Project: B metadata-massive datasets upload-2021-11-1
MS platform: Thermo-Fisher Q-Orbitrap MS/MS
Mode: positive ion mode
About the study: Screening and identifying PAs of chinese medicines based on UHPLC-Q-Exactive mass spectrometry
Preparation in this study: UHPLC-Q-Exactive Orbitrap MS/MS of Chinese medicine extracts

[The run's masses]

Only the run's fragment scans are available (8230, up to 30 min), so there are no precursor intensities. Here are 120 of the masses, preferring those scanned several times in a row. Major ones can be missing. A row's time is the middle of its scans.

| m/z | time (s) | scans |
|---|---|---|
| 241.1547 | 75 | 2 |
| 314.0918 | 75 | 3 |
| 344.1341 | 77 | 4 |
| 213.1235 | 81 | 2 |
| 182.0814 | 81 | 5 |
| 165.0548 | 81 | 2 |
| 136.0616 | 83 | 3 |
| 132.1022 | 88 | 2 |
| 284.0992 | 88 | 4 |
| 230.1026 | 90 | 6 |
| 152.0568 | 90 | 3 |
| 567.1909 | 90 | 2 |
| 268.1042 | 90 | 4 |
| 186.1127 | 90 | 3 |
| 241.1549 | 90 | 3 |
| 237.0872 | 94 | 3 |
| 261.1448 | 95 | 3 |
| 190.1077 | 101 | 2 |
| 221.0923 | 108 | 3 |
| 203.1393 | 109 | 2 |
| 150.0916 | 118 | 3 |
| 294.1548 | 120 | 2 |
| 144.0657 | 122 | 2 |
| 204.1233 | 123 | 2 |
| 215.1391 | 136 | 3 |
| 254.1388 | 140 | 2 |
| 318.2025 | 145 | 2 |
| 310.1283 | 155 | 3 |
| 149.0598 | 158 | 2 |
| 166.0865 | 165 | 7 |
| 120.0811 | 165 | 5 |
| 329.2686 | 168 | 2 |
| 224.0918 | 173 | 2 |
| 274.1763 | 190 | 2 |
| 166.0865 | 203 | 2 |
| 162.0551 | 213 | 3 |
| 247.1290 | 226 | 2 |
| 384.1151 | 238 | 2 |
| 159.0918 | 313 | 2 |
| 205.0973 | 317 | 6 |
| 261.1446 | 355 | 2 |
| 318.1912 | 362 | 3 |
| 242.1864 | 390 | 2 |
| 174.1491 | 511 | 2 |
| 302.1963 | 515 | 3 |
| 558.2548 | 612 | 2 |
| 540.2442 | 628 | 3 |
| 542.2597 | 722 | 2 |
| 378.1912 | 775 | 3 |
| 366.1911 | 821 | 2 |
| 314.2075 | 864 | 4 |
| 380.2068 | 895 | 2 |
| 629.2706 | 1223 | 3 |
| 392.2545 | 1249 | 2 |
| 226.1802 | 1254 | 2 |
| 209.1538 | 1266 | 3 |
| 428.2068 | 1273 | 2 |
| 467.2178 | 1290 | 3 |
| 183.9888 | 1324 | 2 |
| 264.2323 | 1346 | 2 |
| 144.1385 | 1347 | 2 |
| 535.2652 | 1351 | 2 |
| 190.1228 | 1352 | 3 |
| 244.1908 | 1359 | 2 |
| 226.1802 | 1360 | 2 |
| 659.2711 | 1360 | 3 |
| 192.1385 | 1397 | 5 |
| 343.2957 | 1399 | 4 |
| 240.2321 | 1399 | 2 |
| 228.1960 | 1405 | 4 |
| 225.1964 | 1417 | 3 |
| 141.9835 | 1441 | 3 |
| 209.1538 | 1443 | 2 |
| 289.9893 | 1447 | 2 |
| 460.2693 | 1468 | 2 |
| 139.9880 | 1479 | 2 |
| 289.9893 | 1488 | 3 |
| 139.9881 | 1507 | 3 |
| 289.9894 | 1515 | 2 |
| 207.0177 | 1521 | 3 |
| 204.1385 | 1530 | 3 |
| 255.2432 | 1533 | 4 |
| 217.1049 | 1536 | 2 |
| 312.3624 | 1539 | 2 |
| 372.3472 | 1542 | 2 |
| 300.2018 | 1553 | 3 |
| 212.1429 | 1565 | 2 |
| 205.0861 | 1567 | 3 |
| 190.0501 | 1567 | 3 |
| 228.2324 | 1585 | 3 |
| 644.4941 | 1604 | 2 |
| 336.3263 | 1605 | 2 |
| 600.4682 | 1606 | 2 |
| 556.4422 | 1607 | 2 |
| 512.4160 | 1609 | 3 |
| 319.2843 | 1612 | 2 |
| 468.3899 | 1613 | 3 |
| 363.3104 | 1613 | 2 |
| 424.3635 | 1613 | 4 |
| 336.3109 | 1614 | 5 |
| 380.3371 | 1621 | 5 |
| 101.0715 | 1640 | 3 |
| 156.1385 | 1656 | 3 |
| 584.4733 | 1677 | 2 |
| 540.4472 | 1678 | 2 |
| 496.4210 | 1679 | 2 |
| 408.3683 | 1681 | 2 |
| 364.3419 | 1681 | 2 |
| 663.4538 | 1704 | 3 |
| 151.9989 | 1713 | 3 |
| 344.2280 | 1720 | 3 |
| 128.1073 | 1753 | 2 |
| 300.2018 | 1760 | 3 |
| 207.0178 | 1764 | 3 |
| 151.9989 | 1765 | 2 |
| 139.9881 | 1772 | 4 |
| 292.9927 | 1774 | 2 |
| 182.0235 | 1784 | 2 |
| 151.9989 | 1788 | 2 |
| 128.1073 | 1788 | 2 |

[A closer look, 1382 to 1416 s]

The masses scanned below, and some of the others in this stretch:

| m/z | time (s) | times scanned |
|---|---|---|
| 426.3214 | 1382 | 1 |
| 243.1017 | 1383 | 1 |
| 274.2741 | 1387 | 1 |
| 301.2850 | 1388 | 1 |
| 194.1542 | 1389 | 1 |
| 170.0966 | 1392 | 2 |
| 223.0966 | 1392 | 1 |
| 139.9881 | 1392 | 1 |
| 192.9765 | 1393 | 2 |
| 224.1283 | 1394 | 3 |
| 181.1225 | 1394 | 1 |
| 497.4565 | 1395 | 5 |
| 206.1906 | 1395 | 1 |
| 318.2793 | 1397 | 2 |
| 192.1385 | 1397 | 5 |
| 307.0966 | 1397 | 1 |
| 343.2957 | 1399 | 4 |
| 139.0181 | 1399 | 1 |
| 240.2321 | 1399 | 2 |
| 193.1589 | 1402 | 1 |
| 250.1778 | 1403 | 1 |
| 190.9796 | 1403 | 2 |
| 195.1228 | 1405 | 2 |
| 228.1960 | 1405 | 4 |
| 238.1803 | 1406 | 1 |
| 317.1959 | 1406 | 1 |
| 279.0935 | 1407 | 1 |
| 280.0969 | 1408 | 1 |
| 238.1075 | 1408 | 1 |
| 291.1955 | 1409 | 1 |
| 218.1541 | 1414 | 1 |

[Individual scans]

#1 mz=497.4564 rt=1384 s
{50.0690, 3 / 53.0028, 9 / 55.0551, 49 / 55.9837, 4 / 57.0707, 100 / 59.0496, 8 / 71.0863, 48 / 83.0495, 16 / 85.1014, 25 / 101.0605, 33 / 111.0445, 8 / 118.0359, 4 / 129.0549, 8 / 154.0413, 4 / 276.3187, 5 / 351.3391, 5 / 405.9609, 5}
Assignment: Ion formula probably C31H61O4+. (p = 0.81). Likely class: Fatty Acyls.
Peak formulas, by exact mass:
- m/z 129.0549 C6H9O3+
- m/z 111.0445 C6H7O2+
- m/z 101.0605 C5H9O2+
- m/z 85.1014 C6H13+
- m/z 83.0495 C5H7O+
- m/z 71.0863 C5H11+
- m/z 59.0496 C3H7O+
- m/z 57.0707 C4H9+
- m/z 55.0551 C4H7+
- m/z 53.0028 C3HO+

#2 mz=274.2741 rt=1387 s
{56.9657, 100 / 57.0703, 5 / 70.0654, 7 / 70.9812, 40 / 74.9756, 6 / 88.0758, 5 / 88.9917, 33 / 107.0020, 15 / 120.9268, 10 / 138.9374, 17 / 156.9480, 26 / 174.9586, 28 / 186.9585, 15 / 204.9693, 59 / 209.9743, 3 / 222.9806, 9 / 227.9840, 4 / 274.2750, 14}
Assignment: Likely formula C16H32O2 ([M+NH4]+, ion C16H36NO2+). Much of the strong signal is not assigned to this ion.

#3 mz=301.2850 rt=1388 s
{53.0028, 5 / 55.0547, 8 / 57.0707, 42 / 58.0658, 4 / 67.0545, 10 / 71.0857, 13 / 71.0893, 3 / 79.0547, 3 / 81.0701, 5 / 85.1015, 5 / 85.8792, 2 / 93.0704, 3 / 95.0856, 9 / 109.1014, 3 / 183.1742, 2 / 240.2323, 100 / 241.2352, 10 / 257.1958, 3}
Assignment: [M+H]+ of C17H36N2O2; probably lauramidopropyl dimethylamine oxide, CCCCCCCCCCCC(=O)NCCC[N+](C)(C)[O-] or a near isomer. (p = 0.74).
Peak formulas, by exact mass:
- m/z 240.2323 C15H30NO+ (loss of C2H7NO)
- m/z 95.0856 C7H11+
- m/z 85.1015 C6H13+
- m/z 81.0701 C6H9+
- m/z 71.0857 C5H11+
- m/z 67.0545 C5H7+
- m/z 57.0707 C4H9+
- m/z 55.0547 C4H7+
- m/z 53.0028 C3HO+

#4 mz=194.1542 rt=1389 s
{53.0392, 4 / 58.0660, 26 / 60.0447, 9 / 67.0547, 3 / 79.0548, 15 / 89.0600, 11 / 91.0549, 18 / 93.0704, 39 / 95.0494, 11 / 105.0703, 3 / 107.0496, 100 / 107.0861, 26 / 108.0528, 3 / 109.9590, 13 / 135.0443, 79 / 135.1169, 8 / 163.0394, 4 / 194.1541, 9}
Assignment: The ion is C12H20NO+. (p = 0.97).
Peak formulas, by exact mass:
- m/z 194.1541 C12H20NO+ (precursor)
- m/z 135.1169 C10H15+ (loss of C2H5NO)
- m/z 107.0861 C8H11+ (loss of C4H9NO)
- m/z 107.0496 C7H7O+ (loss of C5H13N)
- m/z 95.0494 C6H7O+ (loss of C6H13N)
- m/z 93.0704 C7H9+
- m/z 91.0549 C7H7+
- m/z 79.0548 C6H7+
- m/z 60.0447 C2H6NO+
- m/z 58.0660 C3H8N+
- m/z 53.0392 C4H5+

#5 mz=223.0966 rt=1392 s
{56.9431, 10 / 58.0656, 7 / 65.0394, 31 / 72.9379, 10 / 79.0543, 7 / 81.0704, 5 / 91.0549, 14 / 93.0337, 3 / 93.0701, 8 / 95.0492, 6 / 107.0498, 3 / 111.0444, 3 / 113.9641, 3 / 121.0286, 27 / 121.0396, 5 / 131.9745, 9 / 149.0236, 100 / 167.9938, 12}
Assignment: Likely formula C12H14O4 ([M+H]+, ion C12H15O4+). (p = 0.94).
Peak formulas, by exact mass:
- m/z 149.0236 C8H5O3+ (loss of C4H10O)
- m/z 121.0286 C7H5O2+
- m/z 95.0492 C6H7O+
- m/z 93.0701 C7H9+
- m/z 91.0549 C7H7+
- m/z 81.0704 C6H9+
- m/z 79.0543 C6H7+
- m/z 65.0394 C5H5+

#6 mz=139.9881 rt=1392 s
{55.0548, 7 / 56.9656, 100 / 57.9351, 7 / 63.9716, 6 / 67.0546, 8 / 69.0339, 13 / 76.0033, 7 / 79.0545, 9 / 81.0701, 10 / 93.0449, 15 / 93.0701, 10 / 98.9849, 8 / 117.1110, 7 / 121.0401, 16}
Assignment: No confident formula. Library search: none.

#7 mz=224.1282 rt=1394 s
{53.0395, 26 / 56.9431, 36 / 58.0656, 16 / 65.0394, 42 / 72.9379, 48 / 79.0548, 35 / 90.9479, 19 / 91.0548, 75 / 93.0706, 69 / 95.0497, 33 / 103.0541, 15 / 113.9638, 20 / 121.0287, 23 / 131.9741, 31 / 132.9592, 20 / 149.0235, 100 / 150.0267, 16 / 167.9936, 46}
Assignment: The ion is C12H18NO3+. Much of the strong signal is not assigned to this ion.

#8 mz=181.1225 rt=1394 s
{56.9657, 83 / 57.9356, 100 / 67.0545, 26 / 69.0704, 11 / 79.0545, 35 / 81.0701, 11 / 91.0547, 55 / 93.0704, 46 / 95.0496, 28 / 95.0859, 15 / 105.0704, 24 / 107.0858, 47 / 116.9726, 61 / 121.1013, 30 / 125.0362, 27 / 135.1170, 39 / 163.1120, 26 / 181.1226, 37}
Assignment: Likely formula C11H16O2 ([M+H]+, ion C11H17O2+). (p = 0.75).
Ranked candidates for C11H16O2 [M+H]+:
- 0.17 Dihydroactinidiolide, CC1(C)CCCC2(C)OC(=O)C=C12
- 0.83 none of these
Peak formulas, by exact mass:
- m/z 181.1226 C11H17O2+ (precursor)
- m/z 163.1120 C11H15O+ (loss of H2O)
- m/z 135.1170 C10H15+ (loss of CH2O2)
- m/z 121.1013 C9H13+ (loss of C2H4O2)
- m/z 107.0858 C8H11+ (loss of C3H6O2)
- m/z 105.0704 C8H9+ (loss of C3H8O2)
- m/z 95.0859 C7H11+ (loss of C4H6O2)
- m/z 95.0496 C6H7O+ (loss of C5H10O)
- m/z 93.0704 C7H9+ (loss of C4H8O2)
- m/z 91.0547 C7H7+ (loss of C4H10O2)
- m/z 81.0701 C6H9+
- m/z 79.0545 C6H7+
- m/z 69.0704 C5H9+
- m/z 67.0545 C5H7+

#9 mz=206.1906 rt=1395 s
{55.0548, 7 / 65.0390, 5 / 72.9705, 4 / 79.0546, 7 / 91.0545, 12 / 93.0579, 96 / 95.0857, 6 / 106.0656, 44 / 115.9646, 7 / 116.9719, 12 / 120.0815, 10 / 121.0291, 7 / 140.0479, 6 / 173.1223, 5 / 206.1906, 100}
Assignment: Likely formula C14H23N ([M+H]+, ion C14H24N+). (p = 0.92).
Ranked candidates for C14H23N [M+H]+:
- 0.06 4-nonylpyridine, CCCCCCCCCc1ccncc1
- 0.04 3-nonylpyridine, CCCCCCCCCc1cccnc1
- 0.04 4-octylaniline, CCCCCCCCc1ccc(N)cc1
- 0.86 none of these
Peak formulas, by exact mass:
- m/z 206.1906 C14H24N+ (precursor)
- m/z 120.0815 C8H10N+ (loss of C6H14)
- m/z 106.0656 C7H8N+
- m/z 95.0857 C7H11+
- m/z 93.0579 C6H7N+•
- m/z 91.0545 C7H7+
- m/z 79.0546 C6H7+
- m/z 65.0390 C5H5+
- m/z 55.0548 C4H7+

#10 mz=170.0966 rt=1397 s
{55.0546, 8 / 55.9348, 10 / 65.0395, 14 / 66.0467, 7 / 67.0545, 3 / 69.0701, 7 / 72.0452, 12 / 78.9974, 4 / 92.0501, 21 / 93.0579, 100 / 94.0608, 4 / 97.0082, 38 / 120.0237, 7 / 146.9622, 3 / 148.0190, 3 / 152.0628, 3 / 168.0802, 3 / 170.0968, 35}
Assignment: The ion is C12H12N+. (p = 0.99).
Peak formulas, by exact mass:
- m/z 170.0968 C12H12N+ (precursor)
- m/z 93.0579 C6H7N+•
- m/z 92.0501 C6H6N+ (loss of C6H6)
- m/z 65.0395 C5H5+
- m/z 55.0546 C4H7+

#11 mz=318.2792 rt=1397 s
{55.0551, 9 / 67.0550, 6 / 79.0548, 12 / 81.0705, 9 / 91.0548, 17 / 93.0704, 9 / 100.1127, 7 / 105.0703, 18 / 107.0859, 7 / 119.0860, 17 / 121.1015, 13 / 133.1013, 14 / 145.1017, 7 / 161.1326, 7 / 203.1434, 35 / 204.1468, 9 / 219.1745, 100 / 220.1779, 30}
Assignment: The ion is C21H36NO+. (p = 1.00). Likely class: Benzene and substituted derivatives.
Peak formulas, by exact mass:
- m/z 219.1745 C15H23O+ (loss of C6H13N)
- m/z 203.1434 C14H19O+
- m/z 161.1326 C12H17+
- m/z 145.1017 C11H13+
- m/z 133.1013 C10H13+
- m/z 121.1015 C9H13+
- m/z 119.0860 C9H11+
- m/z 107.0859 C8H11+
- m/z 105.0703 C8H9+
- m/z 100.1127 C6H14N+
- m/z 93.0704 C7H9+
- m/z 91.0548 C7H7+
- m/z 81.0705 C6H9+
- m/z 79.0548 C6H7+
- m/z 67.0550 C5H7+
- m/z 55.0551 C4H7+

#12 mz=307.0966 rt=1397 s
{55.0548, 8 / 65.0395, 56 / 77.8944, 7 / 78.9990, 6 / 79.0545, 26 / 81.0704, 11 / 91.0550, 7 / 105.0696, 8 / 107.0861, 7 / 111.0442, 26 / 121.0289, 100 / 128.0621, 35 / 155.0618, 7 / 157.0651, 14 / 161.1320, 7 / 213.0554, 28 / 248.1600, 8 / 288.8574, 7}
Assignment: Likely formula C19H14O4 ([M+H]+, ion C19H15O4+). (p = 0.79).
Ranked candidates for C19H14O4 [M+H]+:
- 0.08 Cc1ccc2occ(C=CC(=O)c3ccccc3O)c(=O)c2c1
- 0.05 O=C(c1ccccc1O)c1cc(-c2ccc(O)cc2)ccc1O
- 0.87 none of these
Peak formulas, by exact mass:
- m/z 213.0554 C13H9O3+ (loss of C6H6O)
- m/z 157.0651 C11H9O+
- m/z 128.0621 C10H8+•
- m/z 121.0289 C7H5O2+
- m/z 111.0442 C6H7O2+
- m/z 105.0696 C8H9+
- m/z 91.0550 C7H7+
- m/z 79.0545 C6H7+
- m/z 65.0395 C5H5+
- m/z 55.0548 C4H7+

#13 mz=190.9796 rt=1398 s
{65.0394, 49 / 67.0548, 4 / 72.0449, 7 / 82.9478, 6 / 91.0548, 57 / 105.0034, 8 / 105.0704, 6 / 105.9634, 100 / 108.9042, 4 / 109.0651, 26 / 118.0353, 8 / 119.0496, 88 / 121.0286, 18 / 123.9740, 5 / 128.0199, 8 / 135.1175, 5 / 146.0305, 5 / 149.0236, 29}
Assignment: No confident formula. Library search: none.

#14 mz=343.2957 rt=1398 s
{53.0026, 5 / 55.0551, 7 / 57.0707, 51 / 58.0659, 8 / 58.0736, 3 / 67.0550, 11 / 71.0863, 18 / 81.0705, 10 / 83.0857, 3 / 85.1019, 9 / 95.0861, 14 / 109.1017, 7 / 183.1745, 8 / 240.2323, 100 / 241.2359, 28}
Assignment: The ion is C19H39N2O3+. (p = 1.00).
Peak formulas, by exact mass:
- m/z 240.2323 C15H30NO+
- m/z 183.1745 C12H23O+
- m/z 109.1017 C8H13+
- m/z 95.0861 C7H11+
- m/z 85.1019 C6H13+
- m/z 81.0705 C6H9+
- m/z 71.0863 C5H11+
- m/z 67.0550 C5H7+
- m/z 58.0659 C3H8N+
- m/z 57.0707 C4H9+
- m/z 55.0551 C4H7+
- m/z 53.0026 C3HO+

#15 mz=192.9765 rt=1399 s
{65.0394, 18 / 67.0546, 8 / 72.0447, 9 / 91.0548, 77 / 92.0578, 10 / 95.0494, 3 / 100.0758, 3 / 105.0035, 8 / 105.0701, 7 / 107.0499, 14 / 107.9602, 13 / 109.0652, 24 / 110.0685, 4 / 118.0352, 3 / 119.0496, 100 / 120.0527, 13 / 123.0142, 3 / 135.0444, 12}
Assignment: No confident formula. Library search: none.

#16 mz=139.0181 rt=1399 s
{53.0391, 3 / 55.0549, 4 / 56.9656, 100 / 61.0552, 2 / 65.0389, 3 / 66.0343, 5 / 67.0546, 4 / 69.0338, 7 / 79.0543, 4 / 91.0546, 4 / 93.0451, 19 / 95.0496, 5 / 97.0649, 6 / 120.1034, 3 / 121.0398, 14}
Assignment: No confident formula. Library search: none.

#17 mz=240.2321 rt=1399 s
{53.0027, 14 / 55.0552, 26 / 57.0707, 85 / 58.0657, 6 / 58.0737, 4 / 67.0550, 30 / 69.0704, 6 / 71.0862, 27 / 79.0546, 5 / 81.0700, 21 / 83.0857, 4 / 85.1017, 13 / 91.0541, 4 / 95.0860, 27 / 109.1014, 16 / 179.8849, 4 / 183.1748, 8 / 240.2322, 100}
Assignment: The ion is C15H30NO+. (p = 1.00).
Peak formulas, by exact mass:
- m/z 240.2322 C15H30NO+ (precursor)
- m/z 183.1748 C12H23O+ (loss of C3H7N)
- m/z 109.1014 C8H13+
- m/z 95.0860 C7H11+
- m/z 91.0541 C7H7+
- m/z 85.1017 C6H13+
- m/z 83.0857 C6H11+
- m/z 81.0700 C6H9+
- m/z 79.0546 C6H7+
- m/z 71.0862 C5H11+
- m/z 69.0704 C5H9+
- m/z 67.0550 C5H7+
- m/z 58.0657 C3H8N+
- m/z 57.0707 C4H9+
- m/z 55.0552 C4H7+
- m/z 53.0027 C3HO+

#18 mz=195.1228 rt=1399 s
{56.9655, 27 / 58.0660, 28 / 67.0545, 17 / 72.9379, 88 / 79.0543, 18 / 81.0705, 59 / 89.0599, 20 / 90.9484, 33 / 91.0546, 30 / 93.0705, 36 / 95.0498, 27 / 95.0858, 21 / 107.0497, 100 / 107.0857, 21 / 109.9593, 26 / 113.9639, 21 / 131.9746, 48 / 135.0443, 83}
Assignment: Ion formula probably C8H19O5+. Much of the strong signal is not assigned to this ion.

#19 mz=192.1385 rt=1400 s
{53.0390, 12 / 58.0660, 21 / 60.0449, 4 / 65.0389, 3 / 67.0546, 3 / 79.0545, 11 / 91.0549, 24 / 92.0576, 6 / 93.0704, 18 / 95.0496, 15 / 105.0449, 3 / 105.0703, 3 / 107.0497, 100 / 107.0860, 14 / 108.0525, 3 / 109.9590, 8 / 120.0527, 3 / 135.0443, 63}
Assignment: The ion is C12H18NO+. (p = 0.98).
Peak formulas, by exact mass:
- m/z 107.0860 C8H11+ (loss of C4H7NO)
- m/z 107.0497 C7H7O+ (loss of C5H11N)
- m/z 95.0496 C6H7O+ (loss of C6H11N)
- m/z 93.0704 C7H9+ (loss of C5H9NO)
- m/z 91.0549 C7H7+
- m/z 79.0545 C6H7+
- m/z 58.0660 C3H8N+
- m/z 53.0390 C4H5+

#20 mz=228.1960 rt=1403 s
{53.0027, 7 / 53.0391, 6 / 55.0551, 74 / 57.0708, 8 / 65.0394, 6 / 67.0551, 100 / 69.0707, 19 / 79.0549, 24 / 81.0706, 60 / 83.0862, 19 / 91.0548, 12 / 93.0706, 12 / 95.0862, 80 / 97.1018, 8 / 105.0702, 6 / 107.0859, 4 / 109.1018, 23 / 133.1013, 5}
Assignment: The ion is C13H26NO2+. (p = 1.00).
Peak formulas, by exact mass:
- m/z 133.1013 C10H13+
- m/z 109.1018 C8H13+
- m/z 107.0859 C8H11+
- m/z 105.0702 C8H9+
- m/z 97.1018 C7H13+
- m/z 95.0862 C7H11+
- m/z 93.0706 C7H9+
- m/z 91.0548 C7H7+
- m/z 83.0862 C6H11+
- m/z 81.0706 C6H9+
- m/z 79.0549 C6H7+
- m/z 69.0707 C5H9+
- m/z 67.0551 C5H7+
- m/z 65.0394 C5H5+
- m/z 57.0708 C4H9+
- m/z 55.0551 C4H7+
- m/z 53.0391 C4H5+
- m/z 53.0027 C3HO+

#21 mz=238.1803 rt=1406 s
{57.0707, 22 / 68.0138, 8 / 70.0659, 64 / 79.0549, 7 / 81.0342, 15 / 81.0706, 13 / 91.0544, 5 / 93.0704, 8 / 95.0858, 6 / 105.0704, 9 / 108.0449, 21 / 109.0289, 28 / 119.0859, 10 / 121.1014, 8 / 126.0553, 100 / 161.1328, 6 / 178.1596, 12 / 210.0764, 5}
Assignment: Likely formula C14H23NO2 ([M+H]+, ion C14H24NO2+). (p = 0.96).
Peak formulas, by exact mass:
- m/z 178.1596 C12H20N+ (loss of C2H4O2)
- m/z 161.1328 C12H17+ (loss of C2H7NO2)
- m/z 126.0553 C6H8NO2+
- m/z 121.1014 C9H13+
- m/z 119.0859 C9H11+
- m/z 109.0289 C6H5O2+
- m/z 108.0449 C6H6NO+
- m/z 105.0704 C8H9+
- m/z 95.0858 C7H11+
- m/z 93.0704 C7H9+
- m/z 91.0544 C7H7+
- m/z 81.0706 C6H9+
- m/z 81.0342 C5H5O+
- m/z 79.0549 C6H7+
- m/z 70.0659 C4H8N+
- m/z 68.0138 C3H2NO+
- m/z 57.0707 C4H9+

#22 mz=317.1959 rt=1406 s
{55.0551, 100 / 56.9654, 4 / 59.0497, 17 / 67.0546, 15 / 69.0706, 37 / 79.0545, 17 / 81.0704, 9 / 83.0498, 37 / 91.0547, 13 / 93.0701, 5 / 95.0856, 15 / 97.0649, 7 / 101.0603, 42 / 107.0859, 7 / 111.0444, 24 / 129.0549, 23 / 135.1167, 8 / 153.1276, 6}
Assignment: Likely formula C16H28O6 ([M+H]+, ion C16H29O6+). (p = 0.95).
Ranked candidates for C16H28O6 [M+H]+:
- 0.13 O=C(O)CCCCCCCCCOC(=O)CCCCC(=O)O (in silico)
- 0.04 2-hydroxy-2-(5-hydroxynonan-5-yl)-1,3-dioxonane-4,9-dione, CCCCC(O)(CCCC)C1(O)OC(=O)CCCCC(=O)O1
- 0.83 none of these
Peak formulas, by exact mass:
- m/z 153.1276 C10H17O+
- m/z 135.1167 C10H15+
- m/z 129.0549 C6H9O3+
- m/z 111.0444 C6H7O2+
- m/z 107.0859 C8H11+
- m/z 101.0603 C5H9O2+
- m/z 97.0649 C6H9O+
- m/z 95.0856 C7H11+
- m/z 93.0701 C7H9+
- m/z 91.0547 C7H7+
- m/z 83.0498 C5H7O+
- m/z 81.0704 C6H9+
- m/z 79.0545 C6H7+
- m/z 69.0706 C5H9+
- m/z 67.0546 C5H7+
- m/z 59.0497 C3H7O+
- m/z 55.0551 C4H7+

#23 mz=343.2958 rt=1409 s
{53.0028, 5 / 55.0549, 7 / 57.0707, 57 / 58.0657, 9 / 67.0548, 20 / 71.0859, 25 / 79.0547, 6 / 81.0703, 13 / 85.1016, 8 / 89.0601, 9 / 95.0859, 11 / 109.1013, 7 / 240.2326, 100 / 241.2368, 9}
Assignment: The ion is C19H39N2O3+. (p = 1.00).
Peak formulas, by exact mass:
- m/z 240.2326 C15H30NO+
- m/z 109.1013 C8H13+
- m/z 95.0859 C7H11+
- m/z 85.1016 C6H13+
- m/z 81.0703 C6H9+
- m/z 79.0547 C6H7+
- m/z 71.0859 C5H11+
- m/z 67.0548 C5H7+
- m/z 58.0657 C3H8N+
- m/z 57.0707 C4H9+
- m/z 55.0549 C4H7+
- m/z 53.0028 C3HO+

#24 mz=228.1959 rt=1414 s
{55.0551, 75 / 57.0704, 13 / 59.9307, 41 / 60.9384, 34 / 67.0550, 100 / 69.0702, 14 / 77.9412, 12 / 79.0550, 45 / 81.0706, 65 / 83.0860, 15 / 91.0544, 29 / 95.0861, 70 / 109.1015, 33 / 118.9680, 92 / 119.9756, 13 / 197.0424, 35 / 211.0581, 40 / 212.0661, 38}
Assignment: The ion is C13H26NO2+. (p = 0.98).
Peak formulas, by exact mass:
- m/z 109.1015 C8H13+
- m/z 95.0861 C7H11+
- m/z 91.0544 C7H7+
- m/z 83.0860 C6H11+
- m/z 81.0706 C6H9+
- m/z 79.0550 C6H7+
- m/z 69.0702 C5H9+
- m/z 67.0550 C5H7+
- m/z 57.0704 C4H9+
- m/z 55.0551 C4H7+

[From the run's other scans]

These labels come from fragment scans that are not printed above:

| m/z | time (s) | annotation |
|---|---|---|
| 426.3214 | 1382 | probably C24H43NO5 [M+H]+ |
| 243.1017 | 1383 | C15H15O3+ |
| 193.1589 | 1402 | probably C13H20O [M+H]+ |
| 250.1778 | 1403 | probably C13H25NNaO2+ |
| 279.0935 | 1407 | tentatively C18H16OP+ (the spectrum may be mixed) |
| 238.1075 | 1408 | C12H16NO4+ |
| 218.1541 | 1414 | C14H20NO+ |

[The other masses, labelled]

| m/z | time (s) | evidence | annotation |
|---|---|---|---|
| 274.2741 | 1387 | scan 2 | probably C16H32O2 [M+NH4]+ (the spectrum may be mixed) |
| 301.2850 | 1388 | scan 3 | likely lauramidopropyl dimethylamine oxide or an isomer, C17H36N2O2 [M+H]+, usually a lab contaminant |
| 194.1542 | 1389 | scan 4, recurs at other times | C12H20NO+ (perhaps background, or a peak's tail) |
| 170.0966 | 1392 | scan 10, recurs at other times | C12H12N+ (perhaps background, or a peak's tail) |
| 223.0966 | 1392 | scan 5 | probably C12H14O4 [M+H]+ |
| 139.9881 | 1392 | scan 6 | unassigned |
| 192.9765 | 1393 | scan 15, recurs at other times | unassigned (perhaps background, or a peak's tail) |
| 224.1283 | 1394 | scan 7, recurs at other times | probably C12H18NO3+ (the spectrum may be mixed) (perhaps background, or a peak's tail) |
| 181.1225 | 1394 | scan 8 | probably C11H16O2 [M+H]+ |
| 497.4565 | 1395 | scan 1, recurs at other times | tentatively C31H61O4+ (perhaps background, or a peak's tail) |
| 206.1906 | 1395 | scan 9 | probably C14H23N [M+H]+ |
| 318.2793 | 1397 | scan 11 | C21H36NO+ |
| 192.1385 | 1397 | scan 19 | C12H18NO+ |
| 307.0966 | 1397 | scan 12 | probably C19H14O4 [M+H]+ |
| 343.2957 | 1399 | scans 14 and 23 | C19H39N2O3+ |
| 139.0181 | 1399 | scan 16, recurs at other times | unassigned (perhaps background, or a peak's tail) |
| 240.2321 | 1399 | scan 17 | C15H30NO+ |
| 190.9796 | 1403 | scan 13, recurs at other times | unassigned (perhaps background, or a peak's tail) |
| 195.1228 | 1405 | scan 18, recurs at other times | tentatively C8H19O5+ (the spectrum may be mixed) (perhaps background, or a peak's tail) |
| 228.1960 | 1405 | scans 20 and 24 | C13H26NO2+ |
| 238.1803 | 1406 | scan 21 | probably C14H23NO2 [M+H]+ |
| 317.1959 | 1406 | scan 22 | probably C16H28O6 [M+H]+ |
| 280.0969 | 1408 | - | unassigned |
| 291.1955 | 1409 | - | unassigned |